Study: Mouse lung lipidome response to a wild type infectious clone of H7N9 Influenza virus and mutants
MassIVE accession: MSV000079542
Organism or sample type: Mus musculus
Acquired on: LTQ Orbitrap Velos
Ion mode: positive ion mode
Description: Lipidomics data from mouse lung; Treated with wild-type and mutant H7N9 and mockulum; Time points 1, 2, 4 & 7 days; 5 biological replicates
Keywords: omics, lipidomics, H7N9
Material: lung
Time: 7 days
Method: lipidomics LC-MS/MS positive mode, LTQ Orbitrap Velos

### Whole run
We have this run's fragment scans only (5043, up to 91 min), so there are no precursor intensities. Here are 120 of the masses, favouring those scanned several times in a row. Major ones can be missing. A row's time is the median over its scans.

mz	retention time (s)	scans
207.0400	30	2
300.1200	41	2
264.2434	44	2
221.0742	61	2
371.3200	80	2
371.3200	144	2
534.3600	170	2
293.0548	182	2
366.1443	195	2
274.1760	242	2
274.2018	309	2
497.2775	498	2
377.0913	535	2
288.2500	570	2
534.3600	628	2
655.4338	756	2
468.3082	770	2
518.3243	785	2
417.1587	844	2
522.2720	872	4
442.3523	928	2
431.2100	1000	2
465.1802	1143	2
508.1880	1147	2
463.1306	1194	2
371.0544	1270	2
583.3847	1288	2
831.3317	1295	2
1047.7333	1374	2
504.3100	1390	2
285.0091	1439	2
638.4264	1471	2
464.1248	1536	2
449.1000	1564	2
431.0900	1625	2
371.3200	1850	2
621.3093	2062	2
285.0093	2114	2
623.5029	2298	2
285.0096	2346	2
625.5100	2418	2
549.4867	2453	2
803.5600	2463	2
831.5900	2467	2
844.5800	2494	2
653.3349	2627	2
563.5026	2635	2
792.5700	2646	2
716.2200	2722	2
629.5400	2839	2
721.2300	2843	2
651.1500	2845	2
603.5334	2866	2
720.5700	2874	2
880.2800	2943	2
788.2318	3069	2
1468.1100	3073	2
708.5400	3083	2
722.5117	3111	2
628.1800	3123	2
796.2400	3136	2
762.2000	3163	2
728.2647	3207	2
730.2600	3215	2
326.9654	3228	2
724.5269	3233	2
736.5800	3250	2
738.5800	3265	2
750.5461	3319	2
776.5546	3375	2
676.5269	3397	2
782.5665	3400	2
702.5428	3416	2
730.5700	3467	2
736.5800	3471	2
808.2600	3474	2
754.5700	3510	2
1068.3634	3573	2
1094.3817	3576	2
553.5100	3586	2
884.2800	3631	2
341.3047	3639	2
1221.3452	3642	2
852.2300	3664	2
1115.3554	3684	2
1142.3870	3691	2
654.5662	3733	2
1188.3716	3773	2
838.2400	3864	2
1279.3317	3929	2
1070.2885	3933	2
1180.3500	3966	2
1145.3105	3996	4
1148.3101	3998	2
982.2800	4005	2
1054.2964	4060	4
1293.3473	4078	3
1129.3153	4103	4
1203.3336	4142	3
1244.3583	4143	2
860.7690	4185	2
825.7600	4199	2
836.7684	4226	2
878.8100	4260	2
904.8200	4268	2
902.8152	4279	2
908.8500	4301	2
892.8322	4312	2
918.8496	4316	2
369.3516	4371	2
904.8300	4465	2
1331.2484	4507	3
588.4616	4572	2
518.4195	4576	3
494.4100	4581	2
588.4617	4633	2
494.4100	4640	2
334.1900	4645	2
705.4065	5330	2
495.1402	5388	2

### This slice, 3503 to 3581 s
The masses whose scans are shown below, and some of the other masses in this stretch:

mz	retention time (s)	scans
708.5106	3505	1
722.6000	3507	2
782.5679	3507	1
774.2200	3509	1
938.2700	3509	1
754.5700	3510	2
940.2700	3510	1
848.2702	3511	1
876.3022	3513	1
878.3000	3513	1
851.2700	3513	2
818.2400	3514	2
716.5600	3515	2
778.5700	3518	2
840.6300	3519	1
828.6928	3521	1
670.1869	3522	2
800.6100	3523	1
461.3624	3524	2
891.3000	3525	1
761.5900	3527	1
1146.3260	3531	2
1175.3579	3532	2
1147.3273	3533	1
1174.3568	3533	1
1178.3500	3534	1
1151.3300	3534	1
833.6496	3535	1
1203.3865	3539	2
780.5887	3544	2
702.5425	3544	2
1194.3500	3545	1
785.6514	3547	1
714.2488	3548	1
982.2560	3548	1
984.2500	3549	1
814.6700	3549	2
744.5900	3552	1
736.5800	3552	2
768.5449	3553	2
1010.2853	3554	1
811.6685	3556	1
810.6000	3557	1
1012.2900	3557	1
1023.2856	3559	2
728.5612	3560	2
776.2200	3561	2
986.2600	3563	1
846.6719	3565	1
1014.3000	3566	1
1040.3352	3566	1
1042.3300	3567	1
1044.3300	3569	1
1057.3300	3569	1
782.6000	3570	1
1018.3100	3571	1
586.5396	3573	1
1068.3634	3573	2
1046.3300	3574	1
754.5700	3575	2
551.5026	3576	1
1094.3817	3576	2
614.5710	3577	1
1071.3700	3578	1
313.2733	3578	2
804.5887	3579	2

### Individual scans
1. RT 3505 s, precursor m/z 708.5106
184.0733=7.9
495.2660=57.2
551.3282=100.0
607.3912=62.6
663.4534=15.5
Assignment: Precursor loses C2H7N to 663.4534. Tentative formulas, best first: C44H71NO4P+, score 0.12.

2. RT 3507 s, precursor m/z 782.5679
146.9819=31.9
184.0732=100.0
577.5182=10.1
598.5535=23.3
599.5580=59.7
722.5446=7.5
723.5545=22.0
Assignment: A weak lead: PC 36:4, C44H80NO8P, [M+H]+. A better scan would help confirm this.
Peaks: 723.5545: C42H78NO6P+•; 599.5580: C37H75O5+; 577.5182: C37H69O4+; 184.0732: C5H15NO4P+

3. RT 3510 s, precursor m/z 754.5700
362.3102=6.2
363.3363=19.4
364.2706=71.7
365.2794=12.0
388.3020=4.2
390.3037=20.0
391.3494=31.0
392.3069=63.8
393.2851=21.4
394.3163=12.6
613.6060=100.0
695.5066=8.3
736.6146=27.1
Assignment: Best ion formula, uncertain: C43H81NO7P+. A better scan would help confirm this.

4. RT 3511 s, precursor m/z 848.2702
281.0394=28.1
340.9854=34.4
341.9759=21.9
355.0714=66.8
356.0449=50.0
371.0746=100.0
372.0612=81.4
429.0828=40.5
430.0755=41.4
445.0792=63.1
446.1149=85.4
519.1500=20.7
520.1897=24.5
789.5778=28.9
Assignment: Likely siloxane background ion. A better scan would help confirm this.

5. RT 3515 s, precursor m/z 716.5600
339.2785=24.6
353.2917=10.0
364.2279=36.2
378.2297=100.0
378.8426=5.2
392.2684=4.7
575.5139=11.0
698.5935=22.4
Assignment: The ion is C40H79NO7P+. A better scan would help confirm this.

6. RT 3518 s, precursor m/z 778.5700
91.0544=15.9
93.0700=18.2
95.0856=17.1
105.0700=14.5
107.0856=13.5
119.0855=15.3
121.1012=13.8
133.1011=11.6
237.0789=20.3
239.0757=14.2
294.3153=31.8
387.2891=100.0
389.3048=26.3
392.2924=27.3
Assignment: Best ion formula, uncertain: C45H81NO7P+. A better scan would help confirm this.
Peaks: 392.2924: C20H43NO4P+; 389.3048: C25H41O3+; 387.2891: C25H39O3+; 294.3153: C20H40N+; 237.0789: C15H11NO2+•; 133.1011: C10H13+; 121.1012: C9H13+; 119.0855: C9H11+; 107.0856: C8H11+; 105.0700: C8H9+; 95.0856: C7H11+; 93.0700: C7H9+; 91.0544: C7H7+

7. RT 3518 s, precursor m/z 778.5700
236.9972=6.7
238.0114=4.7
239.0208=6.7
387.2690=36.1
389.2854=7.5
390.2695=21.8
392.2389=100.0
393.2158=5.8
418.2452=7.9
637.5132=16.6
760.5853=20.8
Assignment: Best ion formula, uncertain: C45H81NO7P+. A better scan would help confirm this.
Peaks: 392.2389: C29H30N+; 389.2854: C28H37O+; 387.2690: C28H35O+; 238.0114: C6H9NO7P+

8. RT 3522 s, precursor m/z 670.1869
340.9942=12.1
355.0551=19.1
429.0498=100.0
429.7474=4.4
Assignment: Likely siloxane background ion. A better scan would help confirm this.

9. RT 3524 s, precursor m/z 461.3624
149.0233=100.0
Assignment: Best ion formula, uncertain: C29H49O4+. Class: Benzene and substituted derivatives.
Peaks: 149.0233: C8H5O3+
Possible structures for C29H48O4 [M+H]+ (probability): 1-O-decyl 2-O-undecyl benzene-1,2-dicarboxylate, CCCCCCCCCCCOC(=O)c1ccccc1C(=O)OCCCCCCCCCC 0.16; 1-O-decyl 2-O-(9-methyldecyl) benzene-1,2-dicarboxylate, CCCCCCCCCCOC(=O)c1ccccc1C(=O)OCCCCCCCCC(C)C 0.07; 1-O-hexadecyl 2-O-(3-methylbutyl) benzene-1,2-dicarboxylate, CCCCCCCCCCCCCCCCOC(=O)c1ccccc1C(=O)OCCC(C)C 0.05; CCCCCCCCCCCCCCOC(=O)c1ccccc1C(=O)OC(C)CCC(C)C 0.05; 2-O-(8-methylnonyl) 1-O-undecyl benzene-1,2-dicarboxylate, CCCCCCCCCCCOC(=O)c1ccccc1C(=O)OCCCCCCCC(C)C 0.04; not listed 0.63

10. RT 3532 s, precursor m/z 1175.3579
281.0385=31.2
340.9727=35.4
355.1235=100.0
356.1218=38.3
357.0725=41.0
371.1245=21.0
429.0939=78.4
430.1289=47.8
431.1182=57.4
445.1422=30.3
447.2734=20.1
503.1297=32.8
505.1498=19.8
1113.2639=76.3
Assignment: Best ion formula, uncertain: C56H64NaO26+.
Peaks: 505.1498: C28H25O9+; 429.0939: C23H18NaO7+; 371.1245: C22H20NaO4+; 357.0725: C20H14NaO5+; 356.1218: C18H21NaO6+•; 355.1235: C13H23O11+

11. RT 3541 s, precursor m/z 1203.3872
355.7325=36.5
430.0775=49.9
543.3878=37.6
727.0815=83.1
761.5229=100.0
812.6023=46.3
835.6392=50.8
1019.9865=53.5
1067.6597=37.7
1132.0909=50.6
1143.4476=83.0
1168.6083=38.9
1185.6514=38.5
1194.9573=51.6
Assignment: Best ion formula, uncertain: C58H68NaO26+. Some main peaks are unassigned, so the spectrum may be mixed.

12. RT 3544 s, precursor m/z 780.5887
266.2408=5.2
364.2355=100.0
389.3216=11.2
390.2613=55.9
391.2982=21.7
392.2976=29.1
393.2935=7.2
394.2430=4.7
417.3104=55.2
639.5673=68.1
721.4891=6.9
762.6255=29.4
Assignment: Best ion formula, uncertain: C45H83NO7P+.

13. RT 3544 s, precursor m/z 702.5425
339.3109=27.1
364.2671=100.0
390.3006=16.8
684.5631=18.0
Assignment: The ion is C39H77NO7P+. A better scan would help confirm this.

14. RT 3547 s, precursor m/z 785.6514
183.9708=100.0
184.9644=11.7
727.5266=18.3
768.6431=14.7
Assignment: Best ion formula, uncertain: C45H90N2O6P+. A better scan would help confirm this. Some main peaks are unassigned, so the spectrum may be mixed.

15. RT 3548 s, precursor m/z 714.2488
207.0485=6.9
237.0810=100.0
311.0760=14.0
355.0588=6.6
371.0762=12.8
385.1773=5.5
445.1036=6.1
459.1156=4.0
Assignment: Tentative formulas, best first: C30H46NNaO15P+, score 0.15.

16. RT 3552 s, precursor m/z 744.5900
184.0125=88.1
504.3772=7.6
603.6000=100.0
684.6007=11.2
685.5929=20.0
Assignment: Best ion formula, uncertain: C42H83NO7P+. A better scan would help confirm this.
Peaks: 685.5929: C41H82O5P+ (loss of CHNO2)

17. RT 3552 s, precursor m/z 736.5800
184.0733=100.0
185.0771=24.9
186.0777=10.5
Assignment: A weak lead: PC O-32:0;O, C40H82NO8P, [M+H]+.
Peaks: 184.0733: C5H15NO4P+

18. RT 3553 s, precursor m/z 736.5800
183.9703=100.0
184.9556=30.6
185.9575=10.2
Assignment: Best ion formula, uncertain: C40H83NO8P+. A better scan would help confirm this. Some main peaks are unassigned, so the spectrum may be mixed.

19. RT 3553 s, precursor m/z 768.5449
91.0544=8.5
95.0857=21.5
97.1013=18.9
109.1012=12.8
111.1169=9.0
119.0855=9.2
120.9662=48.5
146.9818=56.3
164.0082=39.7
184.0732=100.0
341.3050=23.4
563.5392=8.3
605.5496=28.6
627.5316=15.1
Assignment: Fragments with one fitting formula: 119.0855 C9H11+, 111.1169 C8H15+, 109.1012 C8H13+, 97.1013 C7H13+, 95.0857 C7H11+, 91.0544 C7H7+.

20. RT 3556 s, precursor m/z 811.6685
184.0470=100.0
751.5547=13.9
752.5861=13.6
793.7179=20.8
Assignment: Best ion formula, uncertain: C47H92N2O6P+. This ion alone may not settle the call.

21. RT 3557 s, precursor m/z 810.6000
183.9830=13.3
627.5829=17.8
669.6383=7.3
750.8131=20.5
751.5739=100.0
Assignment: Best ion formula, uncertain: C46H85NO8P+. Some main peaks are unassigned, so the spectrum may be mixed.

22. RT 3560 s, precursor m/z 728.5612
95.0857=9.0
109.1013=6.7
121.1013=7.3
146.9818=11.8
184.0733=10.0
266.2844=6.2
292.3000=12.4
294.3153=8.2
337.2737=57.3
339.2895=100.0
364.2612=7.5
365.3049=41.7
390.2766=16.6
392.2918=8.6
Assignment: Best ion formula, uncertain: C41H79NO7P+. A better scan would help confirm this.
Peaks: 392.2918: C20H43NO4P+; 390.2766: C20H41NO4P+; 365.3049: C23H41O3+; 364.2612: C18H39NO4P+; 339.2895: C21H39O3+; 337.2737: C21H37O3+; 294.3153: C20H40N+; 292.3000: C20H38N+; 266.2844: C18H36N+; 184.0733: C5H15NO4P+; 121.1013: C9H13+; 109.1013: C8H13+; 95.0857: C7H11+

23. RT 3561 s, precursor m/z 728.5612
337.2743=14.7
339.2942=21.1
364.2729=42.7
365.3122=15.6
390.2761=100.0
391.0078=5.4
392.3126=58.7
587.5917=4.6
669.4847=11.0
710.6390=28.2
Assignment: Best ion formula, uncertain: C41H79NO7P+. Class: Glycerophospholipids. A better scan would help confirm this.
Peaks: 669.4847: C38H70O7P+ (loss of C3H9N); 390.2761: C20H41NO4P+; 337.2743: C21H37O3+

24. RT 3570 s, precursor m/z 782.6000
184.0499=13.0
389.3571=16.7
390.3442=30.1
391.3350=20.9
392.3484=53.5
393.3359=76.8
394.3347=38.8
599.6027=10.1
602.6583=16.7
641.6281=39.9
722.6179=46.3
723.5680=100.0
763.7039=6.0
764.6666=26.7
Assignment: Best ion formula, uncertain: C45H85NO7P+. A better scan would help confirm this.
Peaks: 723.5680: C43H80O6P+ (loss of C2H5NO); 602.6583: C42H84N+; 599.6027: C41H77NO+•; 393.3359: C25H45O3+

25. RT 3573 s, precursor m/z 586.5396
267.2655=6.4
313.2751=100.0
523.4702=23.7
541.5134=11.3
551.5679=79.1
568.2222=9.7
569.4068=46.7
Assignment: Best ion formula, uncertain: C35H72NO5+.

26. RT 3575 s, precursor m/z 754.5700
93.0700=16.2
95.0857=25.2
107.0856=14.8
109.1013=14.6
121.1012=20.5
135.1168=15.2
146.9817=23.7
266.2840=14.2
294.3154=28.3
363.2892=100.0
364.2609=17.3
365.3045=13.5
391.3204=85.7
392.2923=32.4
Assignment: The ion is C43H81NO7P+. Class: Glycerophospholipids.
Peaks: 392.2923: C20H43NO4P+; 391.3204: C25H43O3+; 365.3045: C23H41O3+; 364.2609: C18H39NO4P+; 363.2892: C23H39O3+; 294.3154: C20H40N+; 266.2840: C18H36N+; 135.1168: C10H15+; 121.1012: C9H13+; 109.1013: C8H13+; 107.0856: C8H11+; 95.0857: C7H11+; 93.0700: C7H9+

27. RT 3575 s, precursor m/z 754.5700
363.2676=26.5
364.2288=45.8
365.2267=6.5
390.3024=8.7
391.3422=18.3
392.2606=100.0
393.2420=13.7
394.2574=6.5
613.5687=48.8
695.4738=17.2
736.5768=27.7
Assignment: Best ion formula, uncertain: C43H81NO7P+. A better scan would help confirm this.

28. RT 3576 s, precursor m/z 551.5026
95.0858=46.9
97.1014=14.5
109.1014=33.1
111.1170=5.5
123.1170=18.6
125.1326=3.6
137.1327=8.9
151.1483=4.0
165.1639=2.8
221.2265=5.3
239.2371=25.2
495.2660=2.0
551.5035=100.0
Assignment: The ion is C35H67O4+. Class: Glycerolipids.
Peaks: 551.5035: C35H67O4+ precursor; 239.2371: C16H31O+; 221.2265: C16H29+; 165.1639: C12H21+; 151.1483: C11H19+; 137.1327: C10H17+; 125.1326: C9H17+; 123.1170: C9H15+; 111.1170: C8H15+; 109.1014: C8H13+; 97.1014: C7H13+; 95.0858: C7H11+

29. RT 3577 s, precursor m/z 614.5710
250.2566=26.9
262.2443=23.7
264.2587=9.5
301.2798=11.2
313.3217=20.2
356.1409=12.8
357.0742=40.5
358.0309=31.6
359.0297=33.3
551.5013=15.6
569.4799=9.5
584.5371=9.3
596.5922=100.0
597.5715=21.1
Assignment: Best ion formula, uncertain: C37H76NO5+. A better scan would help confirm this. Some main peaks are unassigned, so the spectrum may be mixed.

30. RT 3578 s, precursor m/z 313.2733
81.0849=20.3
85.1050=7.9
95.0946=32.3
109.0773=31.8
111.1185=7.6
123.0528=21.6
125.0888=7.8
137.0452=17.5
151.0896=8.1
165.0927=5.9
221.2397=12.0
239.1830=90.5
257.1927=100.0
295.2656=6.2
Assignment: The ion is C19H37O3+. A better scan would help confirm this. Some main peaks are unassigned, so the spectrum may be mixed.

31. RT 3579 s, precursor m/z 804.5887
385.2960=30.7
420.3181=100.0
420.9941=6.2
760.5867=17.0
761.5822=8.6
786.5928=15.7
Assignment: The ion is C47H83NO7P+. A better scan would help confirm this.

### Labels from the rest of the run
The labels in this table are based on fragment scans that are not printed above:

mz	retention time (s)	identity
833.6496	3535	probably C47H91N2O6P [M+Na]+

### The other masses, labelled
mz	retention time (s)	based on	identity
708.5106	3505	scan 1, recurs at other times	not assigned (perhaps background, or a peak's tail)
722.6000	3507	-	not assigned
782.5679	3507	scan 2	tentatively PC 36:4, C44H80NO8P [M+H]+
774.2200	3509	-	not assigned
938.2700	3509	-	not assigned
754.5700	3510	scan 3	tentatively C43H81NO7P+
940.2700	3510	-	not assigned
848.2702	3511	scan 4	probably a siloxane background ion
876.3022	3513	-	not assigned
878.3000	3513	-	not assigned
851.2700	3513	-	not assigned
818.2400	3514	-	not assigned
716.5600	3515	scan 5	probably C40H79NO7P+
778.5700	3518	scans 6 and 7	tentatively C45H81NO7P+
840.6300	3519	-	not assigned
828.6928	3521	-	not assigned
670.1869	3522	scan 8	probably a siloxane background ion
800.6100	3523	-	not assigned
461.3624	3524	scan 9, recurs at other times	tentatively C29H49O4+ (perhaps background, or a peak's tail)
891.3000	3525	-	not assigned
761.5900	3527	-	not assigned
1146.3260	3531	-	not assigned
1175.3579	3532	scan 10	tentatively C56H64NaO26+
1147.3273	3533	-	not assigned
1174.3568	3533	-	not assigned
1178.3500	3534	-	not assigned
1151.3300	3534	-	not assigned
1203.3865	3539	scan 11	tentatively C58H68NaO26+ (the spectrum may be mixed)
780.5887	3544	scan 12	tentatively C45H83NO7P+
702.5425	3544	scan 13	probably C39H77NO7P+
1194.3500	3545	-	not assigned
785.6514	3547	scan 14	tentatively C45H90N2O6P+ (the spectrum may be mixed)
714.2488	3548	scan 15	not assigned
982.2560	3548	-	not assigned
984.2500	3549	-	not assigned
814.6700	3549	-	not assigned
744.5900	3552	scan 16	tentatively C42H83NO7P+
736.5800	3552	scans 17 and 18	tentatively PC O-32:0;O, C40H82NO8P [M+H]+
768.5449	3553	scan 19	not assigned
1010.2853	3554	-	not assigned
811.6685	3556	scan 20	tentatively C47H92N2O6P+
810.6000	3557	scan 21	tentatively C46H85NO8P+ (the spectrum may be mixed)
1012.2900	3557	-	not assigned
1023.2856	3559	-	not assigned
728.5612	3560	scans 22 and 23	tentatively C41H79NO7P+
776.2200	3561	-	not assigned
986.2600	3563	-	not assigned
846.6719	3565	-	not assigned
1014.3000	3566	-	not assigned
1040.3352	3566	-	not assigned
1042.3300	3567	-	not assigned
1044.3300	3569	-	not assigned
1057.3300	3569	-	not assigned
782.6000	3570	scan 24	tentatively C45H85NO7P+
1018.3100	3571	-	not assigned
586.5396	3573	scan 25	tentatively C35H72NO5+
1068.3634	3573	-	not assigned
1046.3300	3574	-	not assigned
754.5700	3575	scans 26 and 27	C43H81NO7P+
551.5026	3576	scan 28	C35H67O4+
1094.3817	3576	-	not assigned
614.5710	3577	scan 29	tentatively C37H76NO5+ (the spectrum may be mixed)
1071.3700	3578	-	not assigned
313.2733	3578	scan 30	probably C19H37O3+ (the spectrum may be mixed)
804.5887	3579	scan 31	probably C47H83NO7P+